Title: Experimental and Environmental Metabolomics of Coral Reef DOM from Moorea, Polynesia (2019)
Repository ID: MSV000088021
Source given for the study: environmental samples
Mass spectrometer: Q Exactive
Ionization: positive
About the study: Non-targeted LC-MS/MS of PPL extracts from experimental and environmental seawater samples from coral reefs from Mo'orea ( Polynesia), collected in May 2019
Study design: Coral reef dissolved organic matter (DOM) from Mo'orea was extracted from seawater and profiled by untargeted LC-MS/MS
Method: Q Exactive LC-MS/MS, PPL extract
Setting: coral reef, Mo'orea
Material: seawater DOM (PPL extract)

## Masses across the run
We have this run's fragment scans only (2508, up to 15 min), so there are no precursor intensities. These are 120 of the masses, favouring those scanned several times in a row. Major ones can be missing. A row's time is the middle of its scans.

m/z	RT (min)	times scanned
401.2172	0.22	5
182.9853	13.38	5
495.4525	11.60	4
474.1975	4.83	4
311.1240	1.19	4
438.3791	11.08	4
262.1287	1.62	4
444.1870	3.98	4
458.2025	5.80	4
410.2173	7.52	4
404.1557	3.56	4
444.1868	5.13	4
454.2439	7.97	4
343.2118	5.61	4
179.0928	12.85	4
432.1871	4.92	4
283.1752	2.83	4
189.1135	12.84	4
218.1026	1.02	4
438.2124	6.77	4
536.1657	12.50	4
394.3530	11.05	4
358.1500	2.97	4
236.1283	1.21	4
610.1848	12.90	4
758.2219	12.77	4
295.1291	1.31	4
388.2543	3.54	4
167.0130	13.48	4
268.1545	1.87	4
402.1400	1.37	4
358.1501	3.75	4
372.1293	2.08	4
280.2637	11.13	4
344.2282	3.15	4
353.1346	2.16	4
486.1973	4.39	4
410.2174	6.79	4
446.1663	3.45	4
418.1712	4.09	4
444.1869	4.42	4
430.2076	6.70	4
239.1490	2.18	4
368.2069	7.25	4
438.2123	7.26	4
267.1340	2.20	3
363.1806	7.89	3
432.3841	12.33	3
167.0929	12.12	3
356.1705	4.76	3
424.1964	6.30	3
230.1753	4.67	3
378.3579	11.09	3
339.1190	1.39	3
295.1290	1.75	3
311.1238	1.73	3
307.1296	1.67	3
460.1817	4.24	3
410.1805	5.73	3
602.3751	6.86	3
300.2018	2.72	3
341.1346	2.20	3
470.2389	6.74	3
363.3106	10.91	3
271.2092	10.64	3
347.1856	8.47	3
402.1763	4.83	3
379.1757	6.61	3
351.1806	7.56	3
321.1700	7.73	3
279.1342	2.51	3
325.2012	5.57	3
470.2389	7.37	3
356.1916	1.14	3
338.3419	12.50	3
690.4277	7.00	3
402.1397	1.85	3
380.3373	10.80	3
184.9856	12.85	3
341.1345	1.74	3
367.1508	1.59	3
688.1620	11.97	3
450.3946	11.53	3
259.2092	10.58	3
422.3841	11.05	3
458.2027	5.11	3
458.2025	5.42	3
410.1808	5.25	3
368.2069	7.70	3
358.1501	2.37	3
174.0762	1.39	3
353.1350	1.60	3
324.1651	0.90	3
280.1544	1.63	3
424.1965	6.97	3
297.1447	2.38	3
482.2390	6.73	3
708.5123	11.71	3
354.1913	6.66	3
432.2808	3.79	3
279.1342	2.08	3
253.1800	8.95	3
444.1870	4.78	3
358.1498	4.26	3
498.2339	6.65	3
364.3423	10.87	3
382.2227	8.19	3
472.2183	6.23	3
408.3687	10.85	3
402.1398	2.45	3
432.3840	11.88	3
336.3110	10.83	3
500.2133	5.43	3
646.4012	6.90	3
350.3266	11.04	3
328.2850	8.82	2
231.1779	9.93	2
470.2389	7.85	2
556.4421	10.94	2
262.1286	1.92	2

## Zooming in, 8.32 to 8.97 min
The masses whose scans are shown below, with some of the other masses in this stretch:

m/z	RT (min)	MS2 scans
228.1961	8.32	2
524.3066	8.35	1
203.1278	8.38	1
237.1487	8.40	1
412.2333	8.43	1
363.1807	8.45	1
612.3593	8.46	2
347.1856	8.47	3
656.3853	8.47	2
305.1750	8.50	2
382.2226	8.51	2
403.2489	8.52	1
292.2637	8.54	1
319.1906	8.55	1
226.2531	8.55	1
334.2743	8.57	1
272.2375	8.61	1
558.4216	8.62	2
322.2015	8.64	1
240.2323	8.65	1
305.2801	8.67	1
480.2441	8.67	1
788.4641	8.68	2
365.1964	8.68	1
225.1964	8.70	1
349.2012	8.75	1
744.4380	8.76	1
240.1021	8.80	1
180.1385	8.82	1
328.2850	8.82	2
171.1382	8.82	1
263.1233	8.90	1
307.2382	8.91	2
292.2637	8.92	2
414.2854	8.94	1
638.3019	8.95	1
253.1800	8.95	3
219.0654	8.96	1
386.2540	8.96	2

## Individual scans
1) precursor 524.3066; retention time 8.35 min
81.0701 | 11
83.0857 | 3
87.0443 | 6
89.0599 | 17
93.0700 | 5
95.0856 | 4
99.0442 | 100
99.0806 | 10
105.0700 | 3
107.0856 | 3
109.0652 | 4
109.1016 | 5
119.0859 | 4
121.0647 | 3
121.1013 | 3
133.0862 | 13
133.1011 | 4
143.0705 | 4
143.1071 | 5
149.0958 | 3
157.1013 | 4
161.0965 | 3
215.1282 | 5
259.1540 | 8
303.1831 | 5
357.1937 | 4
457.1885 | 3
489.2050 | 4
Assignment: Assigned product ions: 133.0862 C6H13O3+, 99.0442 C5H7O2+, 89.0599 C4H9O2+. Likely formula C24H42O11 ([M+NH4]+, ion C24H46NO11+).

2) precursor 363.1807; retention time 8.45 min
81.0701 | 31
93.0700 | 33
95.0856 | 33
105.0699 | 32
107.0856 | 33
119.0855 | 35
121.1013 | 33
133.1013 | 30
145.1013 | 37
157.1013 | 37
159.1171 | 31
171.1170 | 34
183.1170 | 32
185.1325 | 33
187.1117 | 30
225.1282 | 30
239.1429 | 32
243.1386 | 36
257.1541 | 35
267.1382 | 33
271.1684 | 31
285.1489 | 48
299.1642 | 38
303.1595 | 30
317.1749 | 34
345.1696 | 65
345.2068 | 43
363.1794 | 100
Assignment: Losses from the precursor: H2O to 345.1696, CH2O2 to 317.1749, CH2O2 + H2O to 299.1642, C6H12O6 to 183.1170. Peaks explained: 345.1696 C20H25O5+, 299.1642 C19H23O3+, 285.1489 C18H21O3+. Likely formula C20H26O6 ([M+H]+, ion C20H27O6+).

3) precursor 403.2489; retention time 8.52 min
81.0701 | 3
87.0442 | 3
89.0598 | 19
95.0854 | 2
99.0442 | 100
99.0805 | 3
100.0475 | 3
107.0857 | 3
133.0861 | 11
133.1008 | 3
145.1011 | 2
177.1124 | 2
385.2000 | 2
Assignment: By mass alone: 133.0861 C6H13O3+, 99.0442 C5H7O2+, 89.0598 C4H9O2+. Ranked ion formulas (unconfirmed): C24H35O5+ 0.49. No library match.

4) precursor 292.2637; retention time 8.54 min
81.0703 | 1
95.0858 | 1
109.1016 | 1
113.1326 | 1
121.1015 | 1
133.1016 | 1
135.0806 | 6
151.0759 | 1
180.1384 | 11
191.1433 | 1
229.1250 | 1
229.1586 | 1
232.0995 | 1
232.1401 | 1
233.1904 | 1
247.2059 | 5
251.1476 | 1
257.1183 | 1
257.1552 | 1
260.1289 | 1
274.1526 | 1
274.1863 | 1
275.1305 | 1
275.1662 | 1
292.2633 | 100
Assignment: Losses from the precursor: C2H7N to 247.2059. Fragments: 180.1384 C11H18NO+, 135.0806 C9H11O+. Likely formula C19H33NO ([M+H]+, ion C19H34NO+).

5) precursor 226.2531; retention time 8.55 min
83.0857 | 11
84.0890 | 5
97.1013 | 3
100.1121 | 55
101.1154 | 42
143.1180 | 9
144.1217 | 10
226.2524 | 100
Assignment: Fragment formulas: 100.1121 C6H14N+, 97.1013 C7H13+, 83.0857 C6H11+. Likely formula C15H31N ([M+H]+, ion C15H32N+).

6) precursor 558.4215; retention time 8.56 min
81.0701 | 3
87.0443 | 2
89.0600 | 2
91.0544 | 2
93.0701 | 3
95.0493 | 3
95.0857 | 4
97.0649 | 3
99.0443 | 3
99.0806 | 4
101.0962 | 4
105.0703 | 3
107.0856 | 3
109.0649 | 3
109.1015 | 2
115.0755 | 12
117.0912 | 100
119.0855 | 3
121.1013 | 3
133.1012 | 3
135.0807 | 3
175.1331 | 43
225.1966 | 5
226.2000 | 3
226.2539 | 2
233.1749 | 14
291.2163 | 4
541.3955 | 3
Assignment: Fragments: 233.1749 C12H25O4+, 175.1331 C9H19O3+, 117.0912 C6H13O2+, 115.0755 C6H11O2+, 99.0806 C6H11O+, 95.0857 C7H11+. Tentatively PPG (9), CC(O)COC(C)COC(C)COC(C)COC(C)COC(C)COC(C)COC(C)COC(C)CO (C27H56O10, [M+NH4]+).
Chance of each structure for C27H56O10 [M+NH4]+:
PPG (9), CC(O)COC(C)COC(C)COC(C)COC(C)COC(C)COC(C)COC(C)COC(C)CO, p=65%
not listed, p=35%

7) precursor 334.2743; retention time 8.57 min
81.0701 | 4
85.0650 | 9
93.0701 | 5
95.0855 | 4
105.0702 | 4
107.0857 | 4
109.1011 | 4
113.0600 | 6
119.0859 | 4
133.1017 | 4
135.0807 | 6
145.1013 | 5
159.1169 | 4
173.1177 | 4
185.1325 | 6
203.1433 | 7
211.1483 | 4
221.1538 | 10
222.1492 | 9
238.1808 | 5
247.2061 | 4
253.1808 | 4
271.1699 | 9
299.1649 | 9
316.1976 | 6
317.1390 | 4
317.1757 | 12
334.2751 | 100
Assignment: Tentative composition C21H36NO2+. This scan alone may not settle the call.

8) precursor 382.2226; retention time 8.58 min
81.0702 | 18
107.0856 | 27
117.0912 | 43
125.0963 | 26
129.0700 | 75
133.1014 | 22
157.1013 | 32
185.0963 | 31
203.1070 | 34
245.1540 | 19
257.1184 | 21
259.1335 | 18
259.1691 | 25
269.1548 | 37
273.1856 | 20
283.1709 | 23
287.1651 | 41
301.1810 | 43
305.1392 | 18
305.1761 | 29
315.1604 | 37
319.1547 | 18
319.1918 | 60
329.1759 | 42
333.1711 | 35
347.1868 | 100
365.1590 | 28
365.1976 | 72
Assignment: Fragments: 301.1810 C19H25O3+, 129.0700 C10H9+, 117.0912 C6H13O2+. Likely formula C20H28O6 ([M+NH4]+, ion C20H32NO6+).

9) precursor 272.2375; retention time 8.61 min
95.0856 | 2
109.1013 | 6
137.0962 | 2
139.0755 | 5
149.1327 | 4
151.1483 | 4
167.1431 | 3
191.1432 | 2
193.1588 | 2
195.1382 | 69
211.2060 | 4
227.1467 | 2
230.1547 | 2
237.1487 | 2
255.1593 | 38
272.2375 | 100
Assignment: By mass alone: 151.1483 C11H19+, 149.1327 C11H17+, 109.1013 C8H13+. No formula scored well. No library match.

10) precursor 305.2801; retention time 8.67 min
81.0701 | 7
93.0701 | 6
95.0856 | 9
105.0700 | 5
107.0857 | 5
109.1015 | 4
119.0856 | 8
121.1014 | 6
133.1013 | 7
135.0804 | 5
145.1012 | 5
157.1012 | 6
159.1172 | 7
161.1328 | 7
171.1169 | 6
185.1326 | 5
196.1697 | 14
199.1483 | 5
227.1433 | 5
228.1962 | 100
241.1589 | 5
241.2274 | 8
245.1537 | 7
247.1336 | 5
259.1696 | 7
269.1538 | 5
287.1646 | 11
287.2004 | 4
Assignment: Tentative composition C16H37N2O3+. This ion alone may not settle the call.

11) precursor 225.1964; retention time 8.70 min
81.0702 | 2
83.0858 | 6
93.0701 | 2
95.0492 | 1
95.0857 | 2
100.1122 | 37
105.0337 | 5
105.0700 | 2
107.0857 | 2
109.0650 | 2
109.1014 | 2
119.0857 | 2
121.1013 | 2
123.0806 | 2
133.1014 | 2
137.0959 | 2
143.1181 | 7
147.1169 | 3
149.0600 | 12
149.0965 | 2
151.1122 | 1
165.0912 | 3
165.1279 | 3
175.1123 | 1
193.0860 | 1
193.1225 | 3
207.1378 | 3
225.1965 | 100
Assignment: Fragments: 143.1181 C7H15N2O+, 100.1122 C6H14N+, 83.0858 C6H11+. [M+H]+ of C13H24N2O; a weak lead is Dicyclohexylurea, O=C(NC1CCCCC1)NC1CCCCC1 or something close to it.
Chance of each structure for C13H24N2O [M+H]+:
Dicyclohexylurea, O=C(NC1CCCCC1)NC1CCCCC1, p=23%
not listed, p=77%

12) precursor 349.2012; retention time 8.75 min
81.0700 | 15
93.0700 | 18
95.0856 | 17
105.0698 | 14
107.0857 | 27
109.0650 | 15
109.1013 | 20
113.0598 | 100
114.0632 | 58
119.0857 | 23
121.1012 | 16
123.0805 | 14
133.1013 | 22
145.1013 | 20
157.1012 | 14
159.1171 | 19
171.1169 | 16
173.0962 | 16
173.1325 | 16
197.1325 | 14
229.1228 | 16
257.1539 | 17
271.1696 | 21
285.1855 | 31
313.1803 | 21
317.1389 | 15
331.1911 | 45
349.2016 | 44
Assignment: Losses from the precursor: H2O to 331.1911, 2 H2O to 313.1803, CH2O2 + H2O to 285.1855. Peaks explained: 331.1911 C20H27O4+, 285.1855 C19H25O2+, 113.0598 C6H9O2+, 107.0857 C8H11+. Likely formula C20H28O5 ([M+H]+, ion C20H29O5+).

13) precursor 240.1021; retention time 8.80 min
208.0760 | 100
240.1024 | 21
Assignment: Losses from the precursor: CH4O to 208.0760. Likely formula C15H13NO2 ([M+H]+, ion C15H14NO2+).

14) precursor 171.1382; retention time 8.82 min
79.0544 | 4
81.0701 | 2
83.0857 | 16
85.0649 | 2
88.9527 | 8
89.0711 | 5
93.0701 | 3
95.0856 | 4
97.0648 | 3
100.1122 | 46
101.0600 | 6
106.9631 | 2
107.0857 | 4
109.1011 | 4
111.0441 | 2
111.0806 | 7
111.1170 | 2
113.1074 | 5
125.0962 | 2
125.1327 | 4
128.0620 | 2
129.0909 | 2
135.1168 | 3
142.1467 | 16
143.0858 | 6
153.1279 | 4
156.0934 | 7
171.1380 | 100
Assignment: Fragments: 153.1279 C10H17O+, 111.0806 C7H11O+, 107.0857 C8H11+, 101.0600 C5H9O2+, 95.0856 C7H11+, 83.0857 C6H11+. Likely formula C10H18O2 ([M+H]+, ion C10H19O2+).

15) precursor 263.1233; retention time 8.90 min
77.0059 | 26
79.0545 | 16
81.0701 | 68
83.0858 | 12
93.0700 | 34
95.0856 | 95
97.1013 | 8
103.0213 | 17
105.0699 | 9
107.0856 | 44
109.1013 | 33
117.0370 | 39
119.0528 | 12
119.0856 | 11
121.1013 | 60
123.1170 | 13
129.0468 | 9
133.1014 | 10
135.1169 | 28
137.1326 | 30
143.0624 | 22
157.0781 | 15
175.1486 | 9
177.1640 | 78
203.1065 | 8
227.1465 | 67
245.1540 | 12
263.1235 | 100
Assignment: Losses from the precursor: HCl to 227.1465. Tentative composition C13H24ClOS+.

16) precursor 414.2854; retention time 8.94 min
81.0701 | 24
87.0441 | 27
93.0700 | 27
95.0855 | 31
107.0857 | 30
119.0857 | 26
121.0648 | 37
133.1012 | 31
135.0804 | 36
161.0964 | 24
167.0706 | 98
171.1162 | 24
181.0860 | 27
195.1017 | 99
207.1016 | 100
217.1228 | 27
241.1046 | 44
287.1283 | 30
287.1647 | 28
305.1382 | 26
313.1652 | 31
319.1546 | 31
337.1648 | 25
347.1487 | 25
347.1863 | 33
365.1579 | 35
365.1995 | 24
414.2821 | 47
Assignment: Likely formula C22H36O6 ([M+NH4]+, ion C22H40NO6+).

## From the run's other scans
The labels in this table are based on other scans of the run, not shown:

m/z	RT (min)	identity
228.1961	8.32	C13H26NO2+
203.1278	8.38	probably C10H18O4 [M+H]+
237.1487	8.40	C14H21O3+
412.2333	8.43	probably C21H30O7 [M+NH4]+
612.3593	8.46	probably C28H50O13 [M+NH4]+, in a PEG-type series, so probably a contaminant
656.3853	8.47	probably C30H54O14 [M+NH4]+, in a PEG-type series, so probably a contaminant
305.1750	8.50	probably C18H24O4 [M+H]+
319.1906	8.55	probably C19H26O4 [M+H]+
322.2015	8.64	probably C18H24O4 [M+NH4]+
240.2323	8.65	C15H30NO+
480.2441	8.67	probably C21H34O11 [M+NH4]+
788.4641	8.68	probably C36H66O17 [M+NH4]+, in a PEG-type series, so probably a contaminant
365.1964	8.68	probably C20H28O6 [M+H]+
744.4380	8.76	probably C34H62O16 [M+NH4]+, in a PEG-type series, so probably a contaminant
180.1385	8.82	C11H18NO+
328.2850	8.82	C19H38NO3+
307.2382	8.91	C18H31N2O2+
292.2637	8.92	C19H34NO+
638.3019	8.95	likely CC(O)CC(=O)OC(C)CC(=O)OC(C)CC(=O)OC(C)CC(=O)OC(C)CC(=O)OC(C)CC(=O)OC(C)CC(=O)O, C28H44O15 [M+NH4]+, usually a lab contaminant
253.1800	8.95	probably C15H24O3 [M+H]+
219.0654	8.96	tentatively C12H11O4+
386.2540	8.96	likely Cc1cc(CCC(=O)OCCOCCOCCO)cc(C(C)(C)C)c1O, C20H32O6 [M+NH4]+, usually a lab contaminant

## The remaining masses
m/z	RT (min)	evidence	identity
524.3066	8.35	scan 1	probably C24H42O11 [M+NH4]+
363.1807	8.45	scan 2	probably C20H26O6 [M+H]+
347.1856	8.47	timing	probably [M+H-H2O]+ of the molecule that gives 382.2226 (C20H28O6)
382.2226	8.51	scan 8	probably C20H28O6 [M+NH4]+
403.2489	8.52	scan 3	no label
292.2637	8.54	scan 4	probably C19H33NO [M+H]+
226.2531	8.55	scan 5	probably C15H31N [M+H]+
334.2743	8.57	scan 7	tentatively C21H36NO2+
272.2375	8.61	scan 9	no label
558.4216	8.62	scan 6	tentatively PPG (9), C27H56O10 [M+NH4]+, usually a lab contaminant
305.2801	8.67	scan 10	tentatively C16H37N2O3+
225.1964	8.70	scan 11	tentatively Dicyclohexylurea or an isomer, C13H24N2O [M+H]+, usually a lab contaminant
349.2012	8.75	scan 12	probably C20H28O5 [M+H]+
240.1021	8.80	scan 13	probably C15H13NO2 [M+H]+
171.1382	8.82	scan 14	probably C10H18O2 [M+H]+
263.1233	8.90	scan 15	tentatively C13H24ClOS+
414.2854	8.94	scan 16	probably C22H36O6 [M+NH4]+

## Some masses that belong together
- At 8.51 min, 2 masses probably come from one molecule, C20H28O6: 382.2226 [M+NH4]+ and 347.1856 [M+H-H2O]+.